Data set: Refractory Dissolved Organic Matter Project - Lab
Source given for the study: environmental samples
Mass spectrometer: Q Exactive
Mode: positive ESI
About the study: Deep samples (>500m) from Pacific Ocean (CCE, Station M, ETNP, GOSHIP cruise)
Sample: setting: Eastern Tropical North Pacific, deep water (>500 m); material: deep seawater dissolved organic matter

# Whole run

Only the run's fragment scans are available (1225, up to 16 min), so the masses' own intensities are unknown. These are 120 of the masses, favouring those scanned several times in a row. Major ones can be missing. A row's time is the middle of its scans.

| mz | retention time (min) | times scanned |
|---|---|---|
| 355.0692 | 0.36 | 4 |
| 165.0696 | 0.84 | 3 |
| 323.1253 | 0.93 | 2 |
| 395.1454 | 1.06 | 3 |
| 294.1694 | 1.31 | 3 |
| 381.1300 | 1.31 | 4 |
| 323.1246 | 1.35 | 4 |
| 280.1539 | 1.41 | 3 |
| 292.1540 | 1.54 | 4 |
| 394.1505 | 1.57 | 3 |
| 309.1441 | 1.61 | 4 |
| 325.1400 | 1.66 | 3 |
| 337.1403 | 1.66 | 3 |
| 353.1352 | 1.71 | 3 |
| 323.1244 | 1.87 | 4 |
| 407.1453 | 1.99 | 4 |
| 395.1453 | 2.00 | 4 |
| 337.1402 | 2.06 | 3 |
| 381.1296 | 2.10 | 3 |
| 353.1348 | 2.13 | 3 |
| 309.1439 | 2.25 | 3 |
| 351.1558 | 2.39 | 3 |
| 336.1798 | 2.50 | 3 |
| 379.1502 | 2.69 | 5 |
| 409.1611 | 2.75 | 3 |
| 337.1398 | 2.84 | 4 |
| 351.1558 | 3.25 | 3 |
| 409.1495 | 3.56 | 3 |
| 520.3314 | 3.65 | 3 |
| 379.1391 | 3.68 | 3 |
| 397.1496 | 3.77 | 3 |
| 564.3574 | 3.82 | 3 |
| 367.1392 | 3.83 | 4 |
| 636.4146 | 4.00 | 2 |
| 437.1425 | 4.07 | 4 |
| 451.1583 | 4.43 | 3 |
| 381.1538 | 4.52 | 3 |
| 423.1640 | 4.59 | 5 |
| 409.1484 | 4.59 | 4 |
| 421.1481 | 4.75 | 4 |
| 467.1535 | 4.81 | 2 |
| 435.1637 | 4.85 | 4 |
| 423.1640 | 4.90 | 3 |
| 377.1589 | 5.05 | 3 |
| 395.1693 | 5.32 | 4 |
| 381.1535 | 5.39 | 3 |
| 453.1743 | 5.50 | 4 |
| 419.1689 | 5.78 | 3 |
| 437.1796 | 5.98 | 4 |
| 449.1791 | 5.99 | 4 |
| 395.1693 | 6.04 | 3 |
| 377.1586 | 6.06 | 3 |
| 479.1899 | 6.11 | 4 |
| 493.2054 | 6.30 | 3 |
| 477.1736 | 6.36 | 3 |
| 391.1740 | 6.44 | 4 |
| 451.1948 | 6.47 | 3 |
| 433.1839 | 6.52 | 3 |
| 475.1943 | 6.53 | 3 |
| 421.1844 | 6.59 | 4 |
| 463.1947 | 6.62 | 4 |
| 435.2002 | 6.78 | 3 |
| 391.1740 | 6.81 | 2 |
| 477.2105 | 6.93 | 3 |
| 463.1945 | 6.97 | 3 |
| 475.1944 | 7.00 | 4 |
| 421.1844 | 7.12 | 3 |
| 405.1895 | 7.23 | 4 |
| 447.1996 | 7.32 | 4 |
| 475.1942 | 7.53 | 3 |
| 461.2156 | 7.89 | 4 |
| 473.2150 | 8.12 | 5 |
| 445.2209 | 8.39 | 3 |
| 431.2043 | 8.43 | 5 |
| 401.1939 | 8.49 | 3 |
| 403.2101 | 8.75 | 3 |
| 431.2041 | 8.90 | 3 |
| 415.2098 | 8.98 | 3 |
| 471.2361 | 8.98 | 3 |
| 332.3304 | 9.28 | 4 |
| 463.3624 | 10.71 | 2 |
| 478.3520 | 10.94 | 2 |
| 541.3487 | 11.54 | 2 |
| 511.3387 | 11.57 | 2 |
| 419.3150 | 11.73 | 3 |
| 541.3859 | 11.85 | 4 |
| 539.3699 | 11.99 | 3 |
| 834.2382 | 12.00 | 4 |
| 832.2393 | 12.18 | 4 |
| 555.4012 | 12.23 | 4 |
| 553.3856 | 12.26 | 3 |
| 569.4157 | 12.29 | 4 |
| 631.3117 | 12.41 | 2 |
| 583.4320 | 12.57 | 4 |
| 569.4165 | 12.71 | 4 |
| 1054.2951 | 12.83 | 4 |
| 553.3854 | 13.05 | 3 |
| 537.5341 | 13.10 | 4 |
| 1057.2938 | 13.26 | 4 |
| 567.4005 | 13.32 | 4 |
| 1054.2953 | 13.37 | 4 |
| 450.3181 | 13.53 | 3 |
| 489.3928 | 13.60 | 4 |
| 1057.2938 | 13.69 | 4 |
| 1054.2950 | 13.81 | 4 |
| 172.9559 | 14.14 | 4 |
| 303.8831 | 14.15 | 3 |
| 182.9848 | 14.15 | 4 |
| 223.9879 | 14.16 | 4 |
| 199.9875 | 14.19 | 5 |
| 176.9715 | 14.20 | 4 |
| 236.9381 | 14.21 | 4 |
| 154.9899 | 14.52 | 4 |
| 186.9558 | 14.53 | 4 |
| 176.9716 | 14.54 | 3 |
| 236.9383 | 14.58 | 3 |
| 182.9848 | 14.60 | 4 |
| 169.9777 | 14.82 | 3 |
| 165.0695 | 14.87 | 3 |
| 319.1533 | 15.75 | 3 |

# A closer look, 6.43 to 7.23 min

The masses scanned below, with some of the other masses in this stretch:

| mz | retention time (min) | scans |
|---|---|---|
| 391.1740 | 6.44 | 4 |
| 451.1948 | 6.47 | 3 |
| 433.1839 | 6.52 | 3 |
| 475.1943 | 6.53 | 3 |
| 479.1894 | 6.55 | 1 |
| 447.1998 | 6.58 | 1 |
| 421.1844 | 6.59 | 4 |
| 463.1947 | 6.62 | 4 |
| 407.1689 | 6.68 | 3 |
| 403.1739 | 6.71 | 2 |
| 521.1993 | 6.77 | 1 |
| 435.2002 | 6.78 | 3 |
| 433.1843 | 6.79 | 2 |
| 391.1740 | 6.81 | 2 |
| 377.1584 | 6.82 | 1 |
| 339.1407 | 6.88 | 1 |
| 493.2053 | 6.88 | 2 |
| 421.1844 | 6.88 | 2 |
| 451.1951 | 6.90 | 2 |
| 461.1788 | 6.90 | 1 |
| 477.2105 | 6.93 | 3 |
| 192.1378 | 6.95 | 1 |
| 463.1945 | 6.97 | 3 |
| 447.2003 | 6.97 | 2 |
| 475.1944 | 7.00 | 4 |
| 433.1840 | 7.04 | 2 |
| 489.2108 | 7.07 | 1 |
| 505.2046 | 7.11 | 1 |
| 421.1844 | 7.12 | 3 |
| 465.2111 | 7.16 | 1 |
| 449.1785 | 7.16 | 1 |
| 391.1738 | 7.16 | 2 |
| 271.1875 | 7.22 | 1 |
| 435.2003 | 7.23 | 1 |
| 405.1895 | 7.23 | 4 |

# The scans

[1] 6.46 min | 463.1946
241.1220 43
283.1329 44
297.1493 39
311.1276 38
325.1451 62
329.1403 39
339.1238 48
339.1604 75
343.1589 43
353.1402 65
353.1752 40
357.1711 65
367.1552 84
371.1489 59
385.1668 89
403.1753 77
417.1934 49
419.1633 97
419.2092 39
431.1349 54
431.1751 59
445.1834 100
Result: Precursor loses H2O to 445.1834. Assigned product ions: 445.1834 C24H29O8+, 371.1489 C21H23O6+, 283.1329 C18H19O3+. Tentative composition C24H31O9+.

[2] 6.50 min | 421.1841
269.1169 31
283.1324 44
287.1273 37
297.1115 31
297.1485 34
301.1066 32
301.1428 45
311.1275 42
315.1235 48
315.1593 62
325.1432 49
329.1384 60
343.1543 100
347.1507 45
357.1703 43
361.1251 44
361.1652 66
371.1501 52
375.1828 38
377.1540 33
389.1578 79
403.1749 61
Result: Precursor loses CH4O to 389.1578. Formula: undetermined. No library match.

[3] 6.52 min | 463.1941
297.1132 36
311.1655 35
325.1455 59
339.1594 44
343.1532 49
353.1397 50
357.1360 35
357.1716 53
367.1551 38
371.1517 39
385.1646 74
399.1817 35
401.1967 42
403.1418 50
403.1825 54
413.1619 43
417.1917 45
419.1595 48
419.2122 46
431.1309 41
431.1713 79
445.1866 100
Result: Tentative composition C24H31O9+. A better scan would help confirm this.

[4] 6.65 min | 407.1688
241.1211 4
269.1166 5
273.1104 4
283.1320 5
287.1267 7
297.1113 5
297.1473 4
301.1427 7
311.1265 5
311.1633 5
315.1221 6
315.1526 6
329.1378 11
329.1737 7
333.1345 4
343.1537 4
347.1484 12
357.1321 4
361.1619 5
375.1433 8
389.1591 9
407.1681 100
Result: Ion C21H27O8+, likely [M+H]+ of C21H26O8; structure open.

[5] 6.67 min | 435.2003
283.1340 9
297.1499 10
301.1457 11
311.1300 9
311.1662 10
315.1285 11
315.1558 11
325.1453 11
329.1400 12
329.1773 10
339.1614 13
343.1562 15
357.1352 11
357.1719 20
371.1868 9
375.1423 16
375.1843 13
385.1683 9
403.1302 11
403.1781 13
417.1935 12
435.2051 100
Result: Composition C23H31O8+; not identified further. A better scan would help confirm this.

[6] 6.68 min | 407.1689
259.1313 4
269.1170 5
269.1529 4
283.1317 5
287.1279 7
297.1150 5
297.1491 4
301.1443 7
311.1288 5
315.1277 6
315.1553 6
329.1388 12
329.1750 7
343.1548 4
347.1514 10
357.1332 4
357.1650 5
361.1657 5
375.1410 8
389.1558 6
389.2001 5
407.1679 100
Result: Precursor loses CH4O to 375.1410. Tentative composition C21H27O8+. A better scan would help confirm this.

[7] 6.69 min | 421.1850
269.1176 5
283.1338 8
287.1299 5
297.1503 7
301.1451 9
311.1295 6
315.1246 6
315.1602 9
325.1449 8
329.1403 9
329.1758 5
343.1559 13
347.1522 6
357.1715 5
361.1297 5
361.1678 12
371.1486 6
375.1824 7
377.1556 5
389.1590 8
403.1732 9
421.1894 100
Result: Precursor loses H2O to 403.1732, CH4O to 389.1590. Formula: undetermined. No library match.

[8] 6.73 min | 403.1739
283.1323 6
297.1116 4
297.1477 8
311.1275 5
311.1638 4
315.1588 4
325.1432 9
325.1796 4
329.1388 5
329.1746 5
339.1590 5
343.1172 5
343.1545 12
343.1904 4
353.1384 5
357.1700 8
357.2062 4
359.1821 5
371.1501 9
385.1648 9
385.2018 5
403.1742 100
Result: Peaks explained: 343.1172 C19H19O6+, 339.1590 C21H23O4+, 325.1432 C20H21O4+, 311.1275 C19H19O4+, 297.1477 C19H21O3+, 283.1323 C18H19O3+. Ion C22H27O7+, likely [M+H]+ of C22H26O7; structure open.

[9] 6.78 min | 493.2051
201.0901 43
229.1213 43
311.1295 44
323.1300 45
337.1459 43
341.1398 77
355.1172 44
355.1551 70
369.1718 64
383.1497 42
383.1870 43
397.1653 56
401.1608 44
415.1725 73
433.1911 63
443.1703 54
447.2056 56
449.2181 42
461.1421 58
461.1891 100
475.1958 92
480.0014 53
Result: Tentative composition C25H33O10+. A better scan would help confirm this.

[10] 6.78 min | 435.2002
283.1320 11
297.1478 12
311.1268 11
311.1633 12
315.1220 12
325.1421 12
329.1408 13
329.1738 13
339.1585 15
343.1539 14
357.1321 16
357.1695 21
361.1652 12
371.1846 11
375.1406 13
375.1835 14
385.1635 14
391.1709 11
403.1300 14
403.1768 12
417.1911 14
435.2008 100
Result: Precursor loses CH2O2 + H2O to 371.1846. Assigned ions: 385.1635 C22H25O6+, 357.1695 C21H25O5+, 357.1321 C20H21O6+, 343.1539 C20H23O5+, 339.1585 C21H23O4+, 329.1738 C20H25O4+. Ion C23H31O8+, likely [M+H]+ of C23H30O8; structure open.

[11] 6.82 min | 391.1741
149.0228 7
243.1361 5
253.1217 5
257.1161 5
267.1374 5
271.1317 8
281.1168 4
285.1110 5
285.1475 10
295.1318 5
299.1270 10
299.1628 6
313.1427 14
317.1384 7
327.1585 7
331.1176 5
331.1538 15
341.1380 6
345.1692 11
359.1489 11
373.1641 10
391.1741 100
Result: Fragment formulas: 359.1489 C20H23O6+, 331.1538 C19H23O5+, 313.1427 C19H21O4+. Ion C21H27O7+, likely [M+H]+ of C21H26O7; structure open.

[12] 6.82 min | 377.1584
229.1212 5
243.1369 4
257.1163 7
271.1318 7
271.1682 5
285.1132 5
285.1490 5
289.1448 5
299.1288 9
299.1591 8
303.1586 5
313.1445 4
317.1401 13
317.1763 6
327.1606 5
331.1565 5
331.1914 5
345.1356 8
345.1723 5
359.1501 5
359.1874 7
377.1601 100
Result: Precursor loses C2H2O3 to 303.1586. Composition C20H25O7+; not identified further. A better scan would help confirm this.

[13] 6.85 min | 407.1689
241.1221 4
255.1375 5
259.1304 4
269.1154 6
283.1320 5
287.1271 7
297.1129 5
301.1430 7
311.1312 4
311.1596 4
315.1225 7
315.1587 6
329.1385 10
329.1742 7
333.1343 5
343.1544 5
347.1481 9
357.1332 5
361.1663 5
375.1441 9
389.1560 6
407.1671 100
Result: Precursor loses C2H4O2 to 347.1481. Assigned ions: 347.1481 C19H23O6+, 329.1742 C20H25O4+, 315.1225 C18H19O5+. Ion C21H27O8+, likely [M+H]+ of C21H26O8; structure open.

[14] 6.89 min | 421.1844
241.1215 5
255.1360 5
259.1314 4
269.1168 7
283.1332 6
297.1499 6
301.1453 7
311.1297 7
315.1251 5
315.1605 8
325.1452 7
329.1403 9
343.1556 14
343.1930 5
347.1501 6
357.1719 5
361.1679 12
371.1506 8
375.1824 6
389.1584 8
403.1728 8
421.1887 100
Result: Precursor loses H2O to 403.1728, CH4O to 389.1584, C6H10O5 to 259.1314, C6H12O6 to 241.1215. Formula: undetermined. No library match.

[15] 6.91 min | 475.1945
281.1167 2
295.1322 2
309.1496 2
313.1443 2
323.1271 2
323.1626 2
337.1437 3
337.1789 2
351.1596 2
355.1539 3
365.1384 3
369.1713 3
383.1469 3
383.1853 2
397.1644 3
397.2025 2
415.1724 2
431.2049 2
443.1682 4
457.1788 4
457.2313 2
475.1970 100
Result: Precursor loses CH4O to 443.1682, CO2 to 431.2049, C2H4O2 to 415.1724, C6H12O6 to 295.1322. Tentative composition C25H31O9+. This ion alone may not settle the call.

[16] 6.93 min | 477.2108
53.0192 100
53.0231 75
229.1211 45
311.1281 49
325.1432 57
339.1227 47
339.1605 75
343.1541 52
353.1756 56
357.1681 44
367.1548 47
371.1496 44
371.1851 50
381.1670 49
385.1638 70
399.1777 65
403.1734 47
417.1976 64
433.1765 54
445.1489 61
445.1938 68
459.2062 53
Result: Composition C25H33O9+; not identified further. A better scan would help confirm this.

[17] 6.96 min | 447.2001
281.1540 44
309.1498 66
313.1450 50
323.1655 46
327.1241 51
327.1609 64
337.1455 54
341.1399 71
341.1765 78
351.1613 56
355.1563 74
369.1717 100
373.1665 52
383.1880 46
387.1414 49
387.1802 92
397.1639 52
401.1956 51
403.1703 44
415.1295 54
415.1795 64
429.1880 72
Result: Precursor loses H2O to 429.1880. Tentative composition C24H31O8+. A better scan would help confirm this.

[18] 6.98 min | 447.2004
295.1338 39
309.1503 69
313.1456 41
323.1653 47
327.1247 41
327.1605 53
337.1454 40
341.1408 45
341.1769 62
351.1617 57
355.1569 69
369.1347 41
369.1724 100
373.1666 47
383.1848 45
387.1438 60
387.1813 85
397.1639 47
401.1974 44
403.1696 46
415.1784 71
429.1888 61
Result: Precursor loses H2O to 429.1888, CH2O2 + H2O to 383.1848. Tentative composition C24H31O8+. A better scan would help confirm this.

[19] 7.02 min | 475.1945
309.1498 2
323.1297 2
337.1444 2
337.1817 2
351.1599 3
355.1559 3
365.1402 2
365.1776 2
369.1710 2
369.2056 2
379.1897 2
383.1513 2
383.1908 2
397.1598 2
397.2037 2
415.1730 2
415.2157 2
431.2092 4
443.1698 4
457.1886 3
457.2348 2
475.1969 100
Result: Precursor loses C2H4O2 to 415.1730. Tentative composition C25H31O9+. A better scan would help confirm this.

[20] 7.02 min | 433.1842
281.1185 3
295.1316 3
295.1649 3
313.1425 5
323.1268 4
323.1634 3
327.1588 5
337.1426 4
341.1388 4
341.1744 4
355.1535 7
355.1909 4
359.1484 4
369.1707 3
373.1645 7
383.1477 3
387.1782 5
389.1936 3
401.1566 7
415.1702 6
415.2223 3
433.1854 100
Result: Precursor loses CH4O to 401.1566, CO2 to 389.1936, CH2O2 to 387.1782. Assigned product ions: 401.1566 C22H25O7+, 373.1645 C21H25O6+, 355.1535 C21H23O5+, 327.1588 C20H23O4+. Ion C23H29O8+, likely [M+H]+ of C23H28O8; structure open.

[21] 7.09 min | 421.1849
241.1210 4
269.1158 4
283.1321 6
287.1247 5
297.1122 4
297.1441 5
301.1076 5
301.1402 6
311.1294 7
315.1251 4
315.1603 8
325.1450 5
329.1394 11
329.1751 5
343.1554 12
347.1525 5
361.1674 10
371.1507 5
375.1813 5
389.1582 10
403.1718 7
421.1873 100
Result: Precursor loses CH4O to 389.1582, C6H12O6 to 241.1210. Formula: undetermined. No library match.

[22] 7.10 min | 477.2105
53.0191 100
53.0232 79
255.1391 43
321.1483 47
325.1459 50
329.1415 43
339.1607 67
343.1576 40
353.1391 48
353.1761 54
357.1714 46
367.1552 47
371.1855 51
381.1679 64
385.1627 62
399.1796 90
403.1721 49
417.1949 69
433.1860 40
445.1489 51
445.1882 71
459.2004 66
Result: Composition C25H33O9+; not identified further. A better scan would help confirm this.

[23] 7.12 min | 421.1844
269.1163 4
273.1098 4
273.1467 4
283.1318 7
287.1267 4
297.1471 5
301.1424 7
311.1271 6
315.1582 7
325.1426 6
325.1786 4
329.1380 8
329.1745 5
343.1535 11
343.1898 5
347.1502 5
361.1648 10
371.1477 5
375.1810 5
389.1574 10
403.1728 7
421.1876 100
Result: Precursor loses H2O to 403.1728, CH4O to 389.1574. Formula: undetermined. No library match.

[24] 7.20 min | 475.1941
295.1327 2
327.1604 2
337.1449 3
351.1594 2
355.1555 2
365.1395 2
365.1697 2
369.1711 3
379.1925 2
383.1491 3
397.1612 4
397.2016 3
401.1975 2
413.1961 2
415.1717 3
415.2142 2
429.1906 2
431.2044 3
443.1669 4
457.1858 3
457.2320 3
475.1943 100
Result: Precursor loses CH4O to 443.1669, CO2 to 431.2044, C2H4O2 to 415.1717. Tentative composition C25H31O9+. A better scan would help confirm this.

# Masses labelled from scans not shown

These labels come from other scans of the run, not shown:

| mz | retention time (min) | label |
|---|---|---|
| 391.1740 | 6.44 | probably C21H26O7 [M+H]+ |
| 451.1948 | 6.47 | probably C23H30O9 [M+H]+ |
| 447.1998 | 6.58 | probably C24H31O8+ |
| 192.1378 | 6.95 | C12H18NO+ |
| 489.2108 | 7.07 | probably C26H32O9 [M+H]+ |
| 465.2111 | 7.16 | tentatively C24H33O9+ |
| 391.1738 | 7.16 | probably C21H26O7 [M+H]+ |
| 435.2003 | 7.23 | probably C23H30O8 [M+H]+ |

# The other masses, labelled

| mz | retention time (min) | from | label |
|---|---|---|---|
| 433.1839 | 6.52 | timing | probably [M+H-H2O]+ of the molecule that gives 451.1948 (C23H30O9) |
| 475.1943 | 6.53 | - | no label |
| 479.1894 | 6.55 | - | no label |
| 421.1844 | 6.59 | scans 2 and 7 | no label |
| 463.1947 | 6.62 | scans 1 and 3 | tentatively C24H31O9+ |
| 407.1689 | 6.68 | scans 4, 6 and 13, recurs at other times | probably C21H26O8 [M+H]+ (perhaps background, or a peak's tail) |
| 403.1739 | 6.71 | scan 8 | probably C22H26O7 [M+H]+ |
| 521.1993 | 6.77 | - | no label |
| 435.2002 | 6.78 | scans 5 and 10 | probably C23H30O8 [M+H]+ |
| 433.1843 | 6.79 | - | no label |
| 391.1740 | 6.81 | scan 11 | probably C21H26O7 [M+H]+ |
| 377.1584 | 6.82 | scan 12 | probably C20H25O7+ |
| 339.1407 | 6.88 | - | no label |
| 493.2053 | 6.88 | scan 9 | tentatively C25H33O10+ |
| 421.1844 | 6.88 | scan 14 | no label |
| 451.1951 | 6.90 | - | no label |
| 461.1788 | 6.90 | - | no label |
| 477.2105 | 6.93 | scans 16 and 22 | probably C25H33O9+ |
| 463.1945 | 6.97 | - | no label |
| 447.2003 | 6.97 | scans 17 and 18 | tentatively C24H31O8+ |
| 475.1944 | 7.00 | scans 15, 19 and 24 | tentatively C25H31O9+ |
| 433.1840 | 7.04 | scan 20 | probably C23H28O8 [M+H]+ |
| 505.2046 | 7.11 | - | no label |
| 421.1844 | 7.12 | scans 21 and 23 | no label |
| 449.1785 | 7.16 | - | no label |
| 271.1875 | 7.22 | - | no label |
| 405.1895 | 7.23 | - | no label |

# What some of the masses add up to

- At 6.47 min, 2 masses probably come from one molecule, C23H30O9: 451.1948 [M+H]+ and 433.1839 [M+H-H2O]+.